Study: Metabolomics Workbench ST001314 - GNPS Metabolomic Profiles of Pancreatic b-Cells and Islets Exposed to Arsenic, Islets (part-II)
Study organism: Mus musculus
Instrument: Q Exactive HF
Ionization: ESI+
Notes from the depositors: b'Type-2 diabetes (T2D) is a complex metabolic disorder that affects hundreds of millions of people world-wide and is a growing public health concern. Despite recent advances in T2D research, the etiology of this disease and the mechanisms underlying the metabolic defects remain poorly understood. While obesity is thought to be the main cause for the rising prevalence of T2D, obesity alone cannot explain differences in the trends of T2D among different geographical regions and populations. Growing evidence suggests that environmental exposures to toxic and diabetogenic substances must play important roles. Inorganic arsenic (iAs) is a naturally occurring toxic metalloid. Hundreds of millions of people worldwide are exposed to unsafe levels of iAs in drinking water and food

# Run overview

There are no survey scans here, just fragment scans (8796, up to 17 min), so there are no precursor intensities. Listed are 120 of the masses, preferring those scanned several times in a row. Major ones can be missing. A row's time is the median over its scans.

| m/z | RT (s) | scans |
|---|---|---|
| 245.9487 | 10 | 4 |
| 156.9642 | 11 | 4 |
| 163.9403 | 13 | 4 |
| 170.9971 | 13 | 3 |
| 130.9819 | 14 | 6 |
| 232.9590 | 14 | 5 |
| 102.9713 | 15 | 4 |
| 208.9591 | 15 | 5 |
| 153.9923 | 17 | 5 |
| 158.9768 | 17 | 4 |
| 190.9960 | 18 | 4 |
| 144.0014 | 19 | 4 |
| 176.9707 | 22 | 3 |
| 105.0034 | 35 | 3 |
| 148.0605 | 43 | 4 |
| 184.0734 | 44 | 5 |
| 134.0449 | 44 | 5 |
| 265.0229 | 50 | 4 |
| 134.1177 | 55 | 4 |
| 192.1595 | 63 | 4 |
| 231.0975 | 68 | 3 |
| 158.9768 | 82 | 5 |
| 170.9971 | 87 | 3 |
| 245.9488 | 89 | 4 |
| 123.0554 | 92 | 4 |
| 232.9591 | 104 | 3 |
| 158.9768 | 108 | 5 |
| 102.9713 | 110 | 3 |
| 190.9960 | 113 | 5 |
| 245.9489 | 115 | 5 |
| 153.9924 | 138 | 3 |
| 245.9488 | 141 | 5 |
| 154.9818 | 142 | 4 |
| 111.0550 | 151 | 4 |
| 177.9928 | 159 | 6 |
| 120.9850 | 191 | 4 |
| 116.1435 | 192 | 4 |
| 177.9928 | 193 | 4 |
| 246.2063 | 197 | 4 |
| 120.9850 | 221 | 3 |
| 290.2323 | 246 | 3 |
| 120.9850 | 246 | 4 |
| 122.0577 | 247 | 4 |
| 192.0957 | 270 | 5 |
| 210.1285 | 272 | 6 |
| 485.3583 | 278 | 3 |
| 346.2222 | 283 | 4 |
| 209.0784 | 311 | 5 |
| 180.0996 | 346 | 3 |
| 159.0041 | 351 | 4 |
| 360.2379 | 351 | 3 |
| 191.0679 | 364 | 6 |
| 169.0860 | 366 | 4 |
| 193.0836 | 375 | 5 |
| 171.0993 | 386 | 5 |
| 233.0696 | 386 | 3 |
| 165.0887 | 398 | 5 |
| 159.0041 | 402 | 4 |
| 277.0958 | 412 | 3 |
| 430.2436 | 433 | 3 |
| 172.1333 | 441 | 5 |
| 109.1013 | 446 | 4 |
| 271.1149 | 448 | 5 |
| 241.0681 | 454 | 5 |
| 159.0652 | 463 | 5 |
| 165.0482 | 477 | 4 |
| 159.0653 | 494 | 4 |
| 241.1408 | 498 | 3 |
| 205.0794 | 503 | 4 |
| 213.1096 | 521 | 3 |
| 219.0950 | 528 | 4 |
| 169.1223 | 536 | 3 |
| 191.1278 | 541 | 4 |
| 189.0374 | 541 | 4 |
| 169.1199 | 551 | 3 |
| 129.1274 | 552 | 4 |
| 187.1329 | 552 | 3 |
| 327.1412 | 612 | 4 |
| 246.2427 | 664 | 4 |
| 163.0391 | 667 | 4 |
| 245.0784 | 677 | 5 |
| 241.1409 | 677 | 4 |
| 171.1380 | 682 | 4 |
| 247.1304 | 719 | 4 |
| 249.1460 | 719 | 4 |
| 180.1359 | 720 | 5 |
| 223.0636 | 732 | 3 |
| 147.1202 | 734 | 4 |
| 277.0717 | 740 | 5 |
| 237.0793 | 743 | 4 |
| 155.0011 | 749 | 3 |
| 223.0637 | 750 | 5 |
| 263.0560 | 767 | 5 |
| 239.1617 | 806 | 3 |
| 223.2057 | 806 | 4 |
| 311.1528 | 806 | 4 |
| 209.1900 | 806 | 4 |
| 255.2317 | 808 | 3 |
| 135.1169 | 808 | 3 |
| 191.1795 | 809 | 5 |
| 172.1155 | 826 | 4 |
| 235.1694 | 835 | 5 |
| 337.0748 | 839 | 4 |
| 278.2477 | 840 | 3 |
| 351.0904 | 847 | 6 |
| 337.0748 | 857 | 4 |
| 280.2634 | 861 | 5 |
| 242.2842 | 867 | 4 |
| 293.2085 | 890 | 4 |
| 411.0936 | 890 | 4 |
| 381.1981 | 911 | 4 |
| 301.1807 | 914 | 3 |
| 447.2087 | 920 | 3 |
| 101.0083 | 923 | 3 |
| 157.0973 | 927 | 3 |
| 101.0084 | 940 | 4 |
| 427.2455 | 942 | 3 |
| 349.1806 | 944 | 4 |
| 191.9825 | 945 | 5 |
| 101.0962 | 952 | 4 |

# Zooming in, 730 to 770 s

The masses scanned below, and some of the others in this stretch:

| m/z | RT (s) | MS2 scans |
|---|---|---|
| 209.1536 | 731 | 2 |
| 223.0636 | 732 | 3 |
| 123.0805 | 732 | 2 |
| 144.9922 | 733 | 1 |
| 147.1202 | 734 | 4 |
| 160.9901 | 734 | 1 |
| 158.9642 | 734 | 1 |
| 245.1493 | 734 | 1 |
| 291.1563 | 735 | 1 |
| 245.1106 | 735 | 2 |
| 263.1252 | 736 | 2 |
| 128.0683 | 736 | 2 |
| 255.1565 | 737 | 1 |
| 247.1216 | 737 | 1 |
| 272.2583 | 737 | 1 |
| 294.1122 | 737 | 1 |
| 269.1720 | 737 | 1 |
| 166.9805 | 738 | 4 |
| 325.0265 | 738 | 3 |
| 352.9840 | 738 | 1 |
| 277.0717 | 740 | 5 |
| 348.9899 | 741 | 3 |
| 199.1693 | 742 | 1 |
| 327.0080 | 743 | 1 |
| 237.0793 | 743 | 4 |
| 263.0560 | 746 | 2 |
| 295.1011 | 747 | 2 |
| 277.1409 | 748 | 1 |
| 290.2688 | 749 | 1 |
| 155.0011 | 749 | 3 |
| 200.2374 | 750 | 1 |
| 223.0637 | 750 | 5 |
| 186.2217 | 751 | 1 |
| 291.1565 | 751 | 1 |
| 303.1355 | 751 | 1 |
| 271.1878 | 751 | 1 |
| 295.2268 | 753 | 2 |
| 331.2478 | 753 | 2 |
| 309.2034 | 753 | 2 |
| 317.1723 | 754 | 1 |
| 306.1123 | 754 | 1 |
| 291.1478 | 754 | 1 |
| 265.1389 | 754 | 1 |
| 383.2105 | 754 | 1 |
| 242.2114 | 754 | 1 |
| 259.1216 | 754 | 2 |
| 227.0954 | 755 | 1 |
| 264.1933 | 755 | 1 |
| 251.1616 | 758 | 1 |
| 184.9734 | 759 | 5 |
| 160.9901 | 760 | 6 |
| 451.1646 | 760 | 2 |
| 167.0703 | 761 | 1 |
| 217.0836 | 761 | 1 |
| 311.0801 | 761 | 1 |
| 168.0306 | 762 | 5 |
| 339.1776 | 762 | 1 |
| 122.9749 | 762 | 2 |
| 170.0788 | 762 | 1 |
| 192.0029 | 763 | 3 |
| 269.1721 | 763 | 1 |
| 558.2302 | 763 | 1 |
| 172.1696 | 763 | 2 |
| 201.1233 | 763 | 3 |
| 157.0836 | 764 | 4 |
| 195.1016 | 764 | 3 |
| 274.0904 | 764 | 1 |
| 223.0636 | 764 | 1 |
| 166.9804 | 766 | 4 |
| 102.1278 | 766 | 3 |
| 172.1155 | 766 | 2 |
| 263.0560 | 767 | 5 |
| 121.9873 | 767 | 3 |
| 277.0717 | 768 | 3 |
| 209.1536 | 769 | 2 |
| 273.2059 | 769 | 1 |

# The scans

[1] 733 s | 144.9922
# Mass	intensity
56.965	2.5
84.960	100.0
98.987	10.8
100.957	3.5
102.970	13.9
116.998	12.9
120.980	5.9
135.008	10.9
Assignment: Likely inorganic or metal-containing ion.

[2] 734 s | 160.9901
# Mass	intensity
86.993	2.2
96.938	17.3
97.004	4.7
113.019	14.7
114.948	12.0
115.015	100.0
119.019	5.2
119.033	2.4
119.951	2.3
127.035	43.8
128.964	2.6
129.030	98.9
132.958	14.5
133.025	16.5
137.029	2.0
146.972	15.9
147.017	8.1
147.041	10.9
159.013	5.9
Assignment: Likely magnesium adduct ion: MgC7H5OS+.

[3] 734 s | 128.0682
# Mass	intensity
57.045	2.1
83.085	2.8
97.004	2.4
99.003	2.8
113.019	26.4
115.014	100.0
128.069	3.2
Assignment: Composition C4H11NNaO2+; not identified further. This ion alone may not settle the call. Much of the strong signal is not assigned to this ion.

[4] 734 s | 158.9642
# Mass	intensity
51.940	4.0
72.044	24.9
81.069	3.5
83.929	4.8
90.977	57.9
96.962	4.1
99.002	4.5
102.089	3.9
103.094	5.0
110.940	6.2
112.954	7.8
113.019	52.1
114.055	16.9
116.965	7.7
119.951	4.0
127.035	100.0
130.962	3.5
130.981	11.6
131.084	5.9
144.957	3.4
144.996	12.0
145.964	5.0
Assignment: No confident formula. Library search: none.

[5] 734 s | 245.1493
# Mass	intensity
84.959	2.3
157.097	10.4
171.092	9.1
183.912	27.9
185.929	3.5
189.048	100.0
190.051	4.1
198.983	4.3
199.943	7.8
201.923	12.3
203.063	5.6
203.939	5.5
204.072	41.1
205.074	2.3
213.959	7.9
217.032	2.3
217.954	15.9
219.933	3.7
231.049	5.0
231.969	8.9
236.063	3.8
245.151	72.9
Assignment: No confident formula. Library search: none.

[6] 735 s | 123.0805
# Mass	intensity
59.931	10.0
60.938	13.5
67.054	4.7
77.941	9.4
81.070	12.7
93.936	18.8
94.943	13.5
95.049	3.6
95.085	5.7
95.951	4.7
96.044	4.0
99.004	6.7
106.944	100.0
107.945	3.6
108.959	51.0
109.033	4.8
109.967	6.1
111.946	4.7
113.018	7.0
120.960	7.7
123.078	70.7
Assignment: Ion C8H11O+, likely [M+H]+ of C8H10O; structure open.

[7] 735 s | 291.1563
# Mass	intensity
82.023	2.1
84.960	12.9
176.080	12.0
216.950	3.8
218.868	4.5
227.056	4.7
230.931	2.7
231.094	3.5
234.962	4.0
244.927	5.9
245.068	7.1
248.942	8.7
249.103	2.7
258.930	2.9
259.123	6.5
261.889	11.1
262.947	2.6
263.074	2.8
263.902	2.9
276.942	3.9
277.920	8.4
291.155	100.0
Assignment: Composition C15H24NaO4+; not identified further. This ion alone may not settle the call.

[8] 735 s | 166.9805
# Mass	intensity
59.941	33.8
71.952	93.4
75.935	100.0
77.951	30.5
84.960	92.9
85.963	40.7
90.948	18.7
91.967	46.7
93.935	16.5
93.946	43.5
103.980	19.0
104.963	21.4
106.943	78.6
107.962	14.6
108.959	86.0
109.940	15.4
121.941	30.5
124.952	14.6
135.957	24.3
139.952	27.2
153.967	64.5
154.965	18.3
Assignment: Likely inorganic or metal-containing ion.

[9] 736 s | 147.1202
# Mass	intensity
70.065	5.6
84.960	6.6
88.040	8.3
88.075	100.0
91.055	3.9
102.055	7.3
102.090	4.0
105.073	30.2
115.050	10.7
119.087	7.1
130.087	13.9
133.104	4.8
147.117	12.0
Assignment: Best ion formula, uncertain: C8H19S+. Much of the strong signal is not assigned to this ion.

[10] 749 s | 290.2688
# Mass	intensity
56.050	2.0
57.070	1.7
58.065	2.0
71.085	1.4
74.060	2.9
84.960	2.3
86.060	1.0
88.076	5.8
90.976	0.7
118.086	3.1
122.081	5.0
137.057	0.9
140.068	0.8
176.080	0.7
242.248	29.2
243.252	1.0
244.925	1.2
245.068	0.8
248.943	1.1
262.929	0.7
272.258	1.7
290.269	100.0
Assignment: Composition C16H36NO3+; not identified further. Class: Organonitrogen compounds.
Fragment ions: 290.269: C16H36NO3+ (precursor) | 272.258: C16H34NO2+ | 242.248: C15H32NO+ | 122.081: C4H12NO3+ | 118.086: C5H12NO2+ | 88.076: C4H10NO+ | 74.060: C3H8NO+ | 71.085: C5H11+ | 58.065: C3H8N+ | 57.070: C4H9+ | 56.050: C3H6N+

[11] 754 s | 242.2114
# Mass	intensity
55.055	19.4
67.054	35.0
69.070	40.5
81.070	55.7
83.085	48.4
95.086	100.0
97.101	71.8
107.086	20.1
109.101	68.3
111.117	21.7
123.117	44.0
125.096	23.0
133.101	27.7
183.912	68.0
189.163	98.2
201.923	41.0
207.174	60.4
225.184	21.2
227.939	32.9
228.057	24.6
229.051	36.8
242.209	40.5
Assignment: Composition C14H28NO2+; not identified further.
Fragment ions: 242.209: C14H28NO2+ (precursor) | 225.184: C14H25O2+ | 207.174: C14H23O+ | 189.163: C14H21+ | 133.101: C10H13+ | 125.096: C8H13O+ | 123.117: C9H15+ | 111.117: C8H15+ | 109.101: C8H13+ | 107.086: C8H11+ | 97.101: C7H13+ | 95.086: C7H11+ | 83.085: C6H11+ | 81.070: C6H9+ | 69.070: C5H9+ | 67.054: C5H7+ | 55.055: C4H7+

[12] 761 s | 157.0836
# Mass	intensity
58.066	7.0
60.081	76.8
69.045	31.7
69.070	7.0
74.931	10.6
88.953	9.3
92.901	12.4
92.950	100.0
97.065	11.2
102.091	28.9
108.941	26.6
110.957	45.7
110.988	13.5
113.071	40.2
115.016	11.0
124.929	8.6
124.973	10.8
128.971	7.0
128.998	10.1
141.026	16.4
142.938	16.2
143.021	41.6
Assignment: Best ion formula, uncertain: C6H14NaO3+. The call may need more than this one scan.

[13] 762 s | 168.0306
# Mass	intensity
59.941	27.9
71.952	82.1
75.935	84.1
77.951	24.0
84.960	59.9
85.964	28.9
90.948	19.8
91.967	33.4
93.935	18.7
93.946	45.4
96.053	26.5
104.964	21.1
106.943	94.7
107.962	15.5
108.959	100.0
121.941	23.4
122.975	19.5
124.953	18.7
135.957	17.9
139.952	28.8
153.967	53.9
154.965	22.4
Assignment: Likely inorganic or metal-containing ion.

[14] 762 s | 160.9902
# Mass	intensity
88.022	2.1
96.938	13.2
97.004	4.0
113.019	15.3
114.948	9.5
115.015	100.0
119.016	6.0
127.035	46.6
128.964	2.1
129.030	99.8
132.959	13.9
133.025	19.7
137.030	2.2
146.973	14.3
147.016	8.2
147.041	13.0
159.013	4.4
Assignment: Likely magnesium adduct ion: MgC7H5OS+.

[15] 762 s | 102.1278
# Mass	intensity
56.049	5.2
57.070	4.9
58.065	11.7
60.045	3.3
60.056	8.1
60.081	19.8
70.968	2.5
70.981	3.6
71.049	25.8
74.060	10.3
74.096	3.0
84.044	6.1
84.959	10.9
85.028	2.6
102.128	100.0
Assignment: Composition C6H16N+; not identified further.

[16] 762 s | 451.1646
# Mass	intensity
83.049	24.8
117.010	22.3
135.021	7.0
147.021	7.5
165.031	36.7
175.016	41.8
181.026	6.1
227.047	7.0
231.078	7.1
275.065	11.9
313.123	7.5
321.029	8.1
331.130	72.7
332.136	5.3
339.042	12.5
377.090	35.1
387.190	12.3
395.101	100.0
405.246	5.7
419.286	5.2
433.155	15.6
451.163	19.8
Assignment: Mass differences fit H2O to 433.155, C4H8 to 395.101. Tentative formulas, best first: C24H29NaO5P+, score 0.17. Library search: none.

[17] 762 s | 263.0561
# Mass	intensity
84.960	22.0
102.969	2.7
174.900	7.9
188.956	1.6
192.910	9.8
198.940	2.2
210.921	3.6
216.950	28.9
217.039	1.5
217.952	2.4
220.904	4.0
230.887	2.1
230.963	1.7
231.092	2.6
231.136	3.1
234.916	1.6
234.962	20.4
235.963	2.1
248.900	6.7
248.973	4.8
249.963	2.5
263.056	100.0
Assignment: Likely inorganic or metal-containing ion.

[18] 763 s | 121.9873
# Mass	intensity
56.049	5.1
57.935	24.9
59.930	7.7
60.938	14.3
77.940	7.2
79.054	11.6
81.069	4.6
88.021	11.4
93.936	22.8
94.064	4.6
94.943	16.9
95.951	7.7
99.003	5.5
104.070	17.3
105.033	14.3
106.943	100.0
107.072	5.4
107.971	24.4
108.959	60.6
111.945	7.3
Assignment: Likely inorganic or metal-containing ion.

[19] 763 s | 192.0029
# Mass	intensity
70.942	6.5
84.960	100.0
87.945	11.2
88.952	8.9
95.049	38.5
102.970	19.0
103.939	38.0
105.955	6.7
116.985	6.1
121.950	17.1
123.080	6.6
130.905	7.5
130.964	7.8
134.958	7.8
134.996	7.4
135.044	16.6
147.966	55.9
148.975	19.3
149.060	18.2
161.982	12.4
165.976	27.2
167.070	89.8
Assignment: Likely inorganic or metal-containing ion.

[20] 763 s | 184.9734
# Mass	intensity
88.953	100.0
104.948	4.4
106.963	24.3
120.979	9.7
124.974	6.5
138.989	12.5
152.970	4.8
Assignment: Likely inorganic or metal-containing ion.

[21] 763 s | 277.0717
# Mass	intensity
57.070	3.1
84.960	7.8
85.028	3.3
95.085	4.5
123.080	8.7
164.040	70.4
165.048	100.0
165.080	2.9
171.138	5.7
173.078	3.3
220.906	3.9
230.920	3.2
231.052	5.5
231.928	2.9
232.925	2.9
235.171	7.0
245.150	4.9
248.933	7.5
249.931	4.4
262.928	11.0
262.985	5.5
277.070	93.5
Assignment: No confident formula. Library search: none.

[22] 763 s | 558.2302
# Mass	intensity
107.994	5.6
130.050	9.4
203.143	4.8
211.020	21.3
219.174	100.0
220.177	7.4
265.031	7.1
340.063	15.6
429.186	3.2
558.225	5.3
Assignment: Ion C25H40N3O7S2+, likely [M+H]+ of C25H39N3O7S2; structure open. Class: Carboxylic acids and derivatives.
Ranked candidates for C25H39N3O7S2 [M+H]+: 0.20 CC(C)(C)c1cc(CSSCC(NC(=O)CCC(N)C(=O)O)C(=O)NCC(=O)O)cc(C(C)(C)C)c1O (in silico) | 0.80 something else
Fragment ions: 558.225: C25H40N3O7S2+ (precursor) | 340.063: C10H18N3O6S2+ | 219.174: C15H23O+ | 203.143: C14H19O+ | 130.050: C5H8NO3+

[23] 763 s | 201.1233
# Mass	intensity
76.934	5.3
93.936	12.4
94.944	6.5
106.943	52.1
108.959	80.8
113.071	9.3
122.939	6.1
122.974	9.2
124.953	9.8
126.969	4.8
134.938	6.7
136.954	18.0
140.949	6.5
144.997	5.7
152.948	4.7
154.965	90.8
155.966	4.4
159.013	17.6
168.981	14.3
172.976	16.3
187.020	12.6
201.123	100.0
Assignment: Likely inorganic or metal-containing ion.

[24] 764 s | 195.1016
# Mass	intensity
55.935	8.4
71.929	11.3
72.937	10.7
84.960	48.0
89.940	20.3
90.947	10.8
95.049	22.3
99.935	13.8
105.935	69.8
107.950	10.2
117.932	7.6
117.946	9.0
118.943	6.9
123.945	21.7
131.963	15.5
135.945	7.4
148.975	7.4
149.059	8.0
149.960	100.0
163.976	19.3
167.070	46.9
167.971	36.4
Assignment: Composition C11H15O3+; not identified further. Much of the strong signal is not assigned to this ion.

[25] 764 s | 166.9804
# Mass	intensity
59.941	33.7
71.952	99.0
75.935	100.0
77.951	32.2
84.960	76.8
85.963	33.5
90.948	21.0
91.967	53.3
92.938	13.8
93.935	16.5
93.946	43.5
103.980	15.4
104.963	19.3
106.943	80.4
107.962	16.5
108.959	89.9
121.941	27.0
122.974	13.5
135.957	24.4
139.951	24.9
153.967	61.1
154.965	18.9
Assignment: Likely inorganic or metal-containing ion.

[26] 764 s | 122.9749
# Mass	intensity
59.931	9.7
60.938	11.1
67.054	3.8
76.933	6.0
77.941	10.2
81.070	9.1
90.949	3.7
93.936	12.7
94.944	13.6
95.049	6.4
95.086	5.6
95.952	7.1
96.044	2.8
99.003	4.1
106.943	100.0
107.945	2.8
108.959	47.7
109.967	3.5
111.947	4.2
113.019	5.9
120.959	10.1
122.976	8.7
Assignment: Likely inorganic or metal-containing ion.

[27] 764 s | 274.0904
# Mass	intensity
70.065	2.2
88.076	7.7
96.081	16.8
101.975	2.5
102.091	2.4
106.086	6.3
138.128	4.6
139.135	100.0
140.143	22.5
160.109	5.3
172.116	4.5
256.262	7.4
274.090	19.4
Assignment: No confident formula. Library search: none.

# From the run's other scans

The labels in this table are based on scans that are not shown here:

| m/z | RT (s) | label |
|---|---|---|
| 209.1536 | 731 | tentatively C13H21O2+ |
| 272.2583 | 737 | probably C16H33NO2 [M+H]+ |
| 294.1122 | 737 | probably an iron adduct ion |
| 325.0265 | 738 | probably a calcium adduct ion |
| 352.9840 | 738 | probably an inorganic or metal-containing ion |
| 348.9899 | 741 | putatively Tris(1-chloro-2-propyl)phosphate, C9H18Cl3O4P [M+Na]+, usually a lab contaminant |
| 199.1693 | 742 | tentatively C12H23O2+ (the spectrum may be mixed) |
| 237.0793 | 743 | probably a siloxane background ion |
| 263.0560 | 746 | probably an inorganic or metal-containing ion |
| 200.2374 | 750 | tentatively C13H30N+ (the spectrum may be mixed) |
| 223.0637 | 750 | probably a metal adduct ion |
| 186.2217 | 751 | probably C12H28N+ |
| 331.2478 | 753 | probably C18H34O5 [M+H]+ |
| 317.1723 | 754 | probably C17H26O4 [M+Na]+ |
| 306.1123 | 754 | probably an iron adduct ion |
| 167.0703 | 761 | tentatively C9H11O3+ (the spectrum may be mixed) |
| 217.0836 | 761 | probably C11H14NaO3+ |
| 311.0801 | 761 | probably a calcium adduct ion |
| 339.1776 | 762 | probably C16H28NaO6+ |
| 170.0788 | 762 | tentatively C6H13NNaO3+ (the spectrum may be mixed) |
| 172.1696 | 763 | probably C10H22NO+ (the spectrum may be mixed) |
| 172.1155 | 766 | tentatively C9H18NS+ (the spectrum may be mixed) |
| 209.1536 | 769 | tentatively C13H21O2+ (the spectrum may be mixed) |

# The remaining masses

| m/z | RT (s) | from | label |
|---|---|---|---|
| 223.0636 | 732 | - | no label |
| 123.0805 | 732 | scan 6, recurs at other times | probably C8H10O [M+H]+ (perhaps background, or a peak's tail) |
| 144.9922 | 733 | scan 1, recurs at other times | probably an inorganic or metal-containing ion (perhaps background, or a peak's tail) |
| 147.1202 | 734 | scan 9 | tentatively C8H19S+ (the spectrum may be mixed) |
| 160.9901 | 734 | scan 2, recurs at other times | probably a magnesium adduct ion (perhaps background, or a peak's tail) |
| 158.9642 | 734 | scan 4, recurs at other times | no label (perhaps background, or a peak's tail) |
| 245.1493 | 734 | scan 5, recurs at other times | no label (perhaps background, or a peak's tail) |
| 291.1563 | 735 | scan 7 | probably C15H24NaO4+ |
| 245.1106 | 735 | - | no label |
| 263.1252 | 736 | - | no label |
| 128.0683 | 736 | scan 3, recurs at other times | probably C4H11NNaO2+ (the spectrum may be mixed) (perhaps background, or a peak's tail) |
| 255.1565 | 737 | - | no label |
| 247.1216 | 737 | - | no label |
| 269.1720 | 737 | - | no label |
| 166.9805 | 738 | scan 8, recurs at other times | probably an inorganic or metal-containing ion (perhaps background, or a peak's tail) |
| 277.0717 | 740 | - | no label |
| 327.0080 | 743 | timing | probably [M+H]+ of the molecule that gives 348.9899 (putatively Tris(1-chloro-2-propyl)phosphate), usually a lab contaminant |
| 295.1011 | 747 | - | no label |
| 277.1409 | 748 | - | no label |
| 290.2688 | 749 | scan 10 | C16H36NO3+ |
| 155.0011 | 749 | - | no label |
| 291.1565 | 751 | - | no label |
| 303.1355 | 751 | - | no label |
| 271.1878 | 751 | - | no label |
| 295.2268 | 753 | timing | probably [M+H-2H2O]+ of the molecule that gives 331.2478 (C18H34O5) |
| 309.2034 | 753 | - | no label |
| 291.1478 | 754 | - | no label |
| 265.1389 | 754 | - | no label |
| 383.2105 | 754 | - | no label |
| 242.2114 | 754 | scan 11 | C14H28NO2+ |
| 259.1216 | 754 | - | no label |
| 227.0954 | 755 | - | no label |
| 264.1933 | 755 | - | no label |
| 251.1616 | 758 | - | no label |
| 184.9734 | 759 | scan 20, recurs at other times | probably an inorganic or metal-containing ion (perhaps background, or a peak's tail) |
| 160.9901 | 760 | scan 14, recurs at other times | probably a magnesium adduct ion (perhaps background, or a peak's tail) |
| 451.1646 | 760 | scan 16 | no label |
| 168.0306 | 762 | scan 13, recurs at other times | probably an inorganic or metal-containing ion (perhaps background, or a peak's tail) |
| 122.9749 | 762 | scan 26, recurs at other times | probably an inorganic or metal-containing ion (perhaps background, or a peak's tail) |
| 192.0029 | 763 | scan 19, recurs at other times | probably an inorganic or metal-containing ion (perhaps background, or a peak's tail) |
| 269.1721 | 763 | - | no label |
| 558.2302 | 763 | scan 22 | probably C25H39N3O7S2 [M+H]+ |
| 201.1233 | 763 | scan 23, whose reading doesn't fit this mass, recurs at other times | no label (perhaps background, or a peak's tail) |
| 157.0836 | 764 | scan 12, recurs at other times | tentatively C6H14NaO3+ (perhaps background, or a peak's tail) |
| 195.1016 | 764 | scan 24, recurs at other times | probably C11H15O3+ (the spectrum may be mixed) (perhaps background, or a peak's tail) |
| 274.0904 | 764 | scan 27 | no label |
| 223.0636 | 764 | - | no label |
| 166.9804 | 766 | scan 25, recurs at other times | probably an inorganic or metal-containing ion (perhaps background, or a peak's tail) |
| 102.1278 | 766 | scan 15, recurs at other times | probably C6H16N+ (perhaps background, or a peak's tail) |
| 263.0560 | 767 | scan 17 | probably an inorganic or metal-containing ion |
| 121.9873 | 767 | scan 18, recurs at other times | probably an inorganic or metal-containing ion (perhaps background, or a peak's tail) |
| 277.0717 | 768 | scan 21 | no label |
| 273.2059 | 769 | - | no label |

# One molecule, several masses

- At 741 s, 2 masses probably come from one molecule, putatively Tris(1-chloro-2-propyl)phosphate (C9H18Cl3O4P), usually a lab contaminant: 348.9899 [M+Na]+ and 327.0080 [M+H]+.
- At 753 s, 2 masses probably come from one molecule, C18H34O5: 331.2478 [M+H]+ and 295.2268 [M+H-2H2O]+.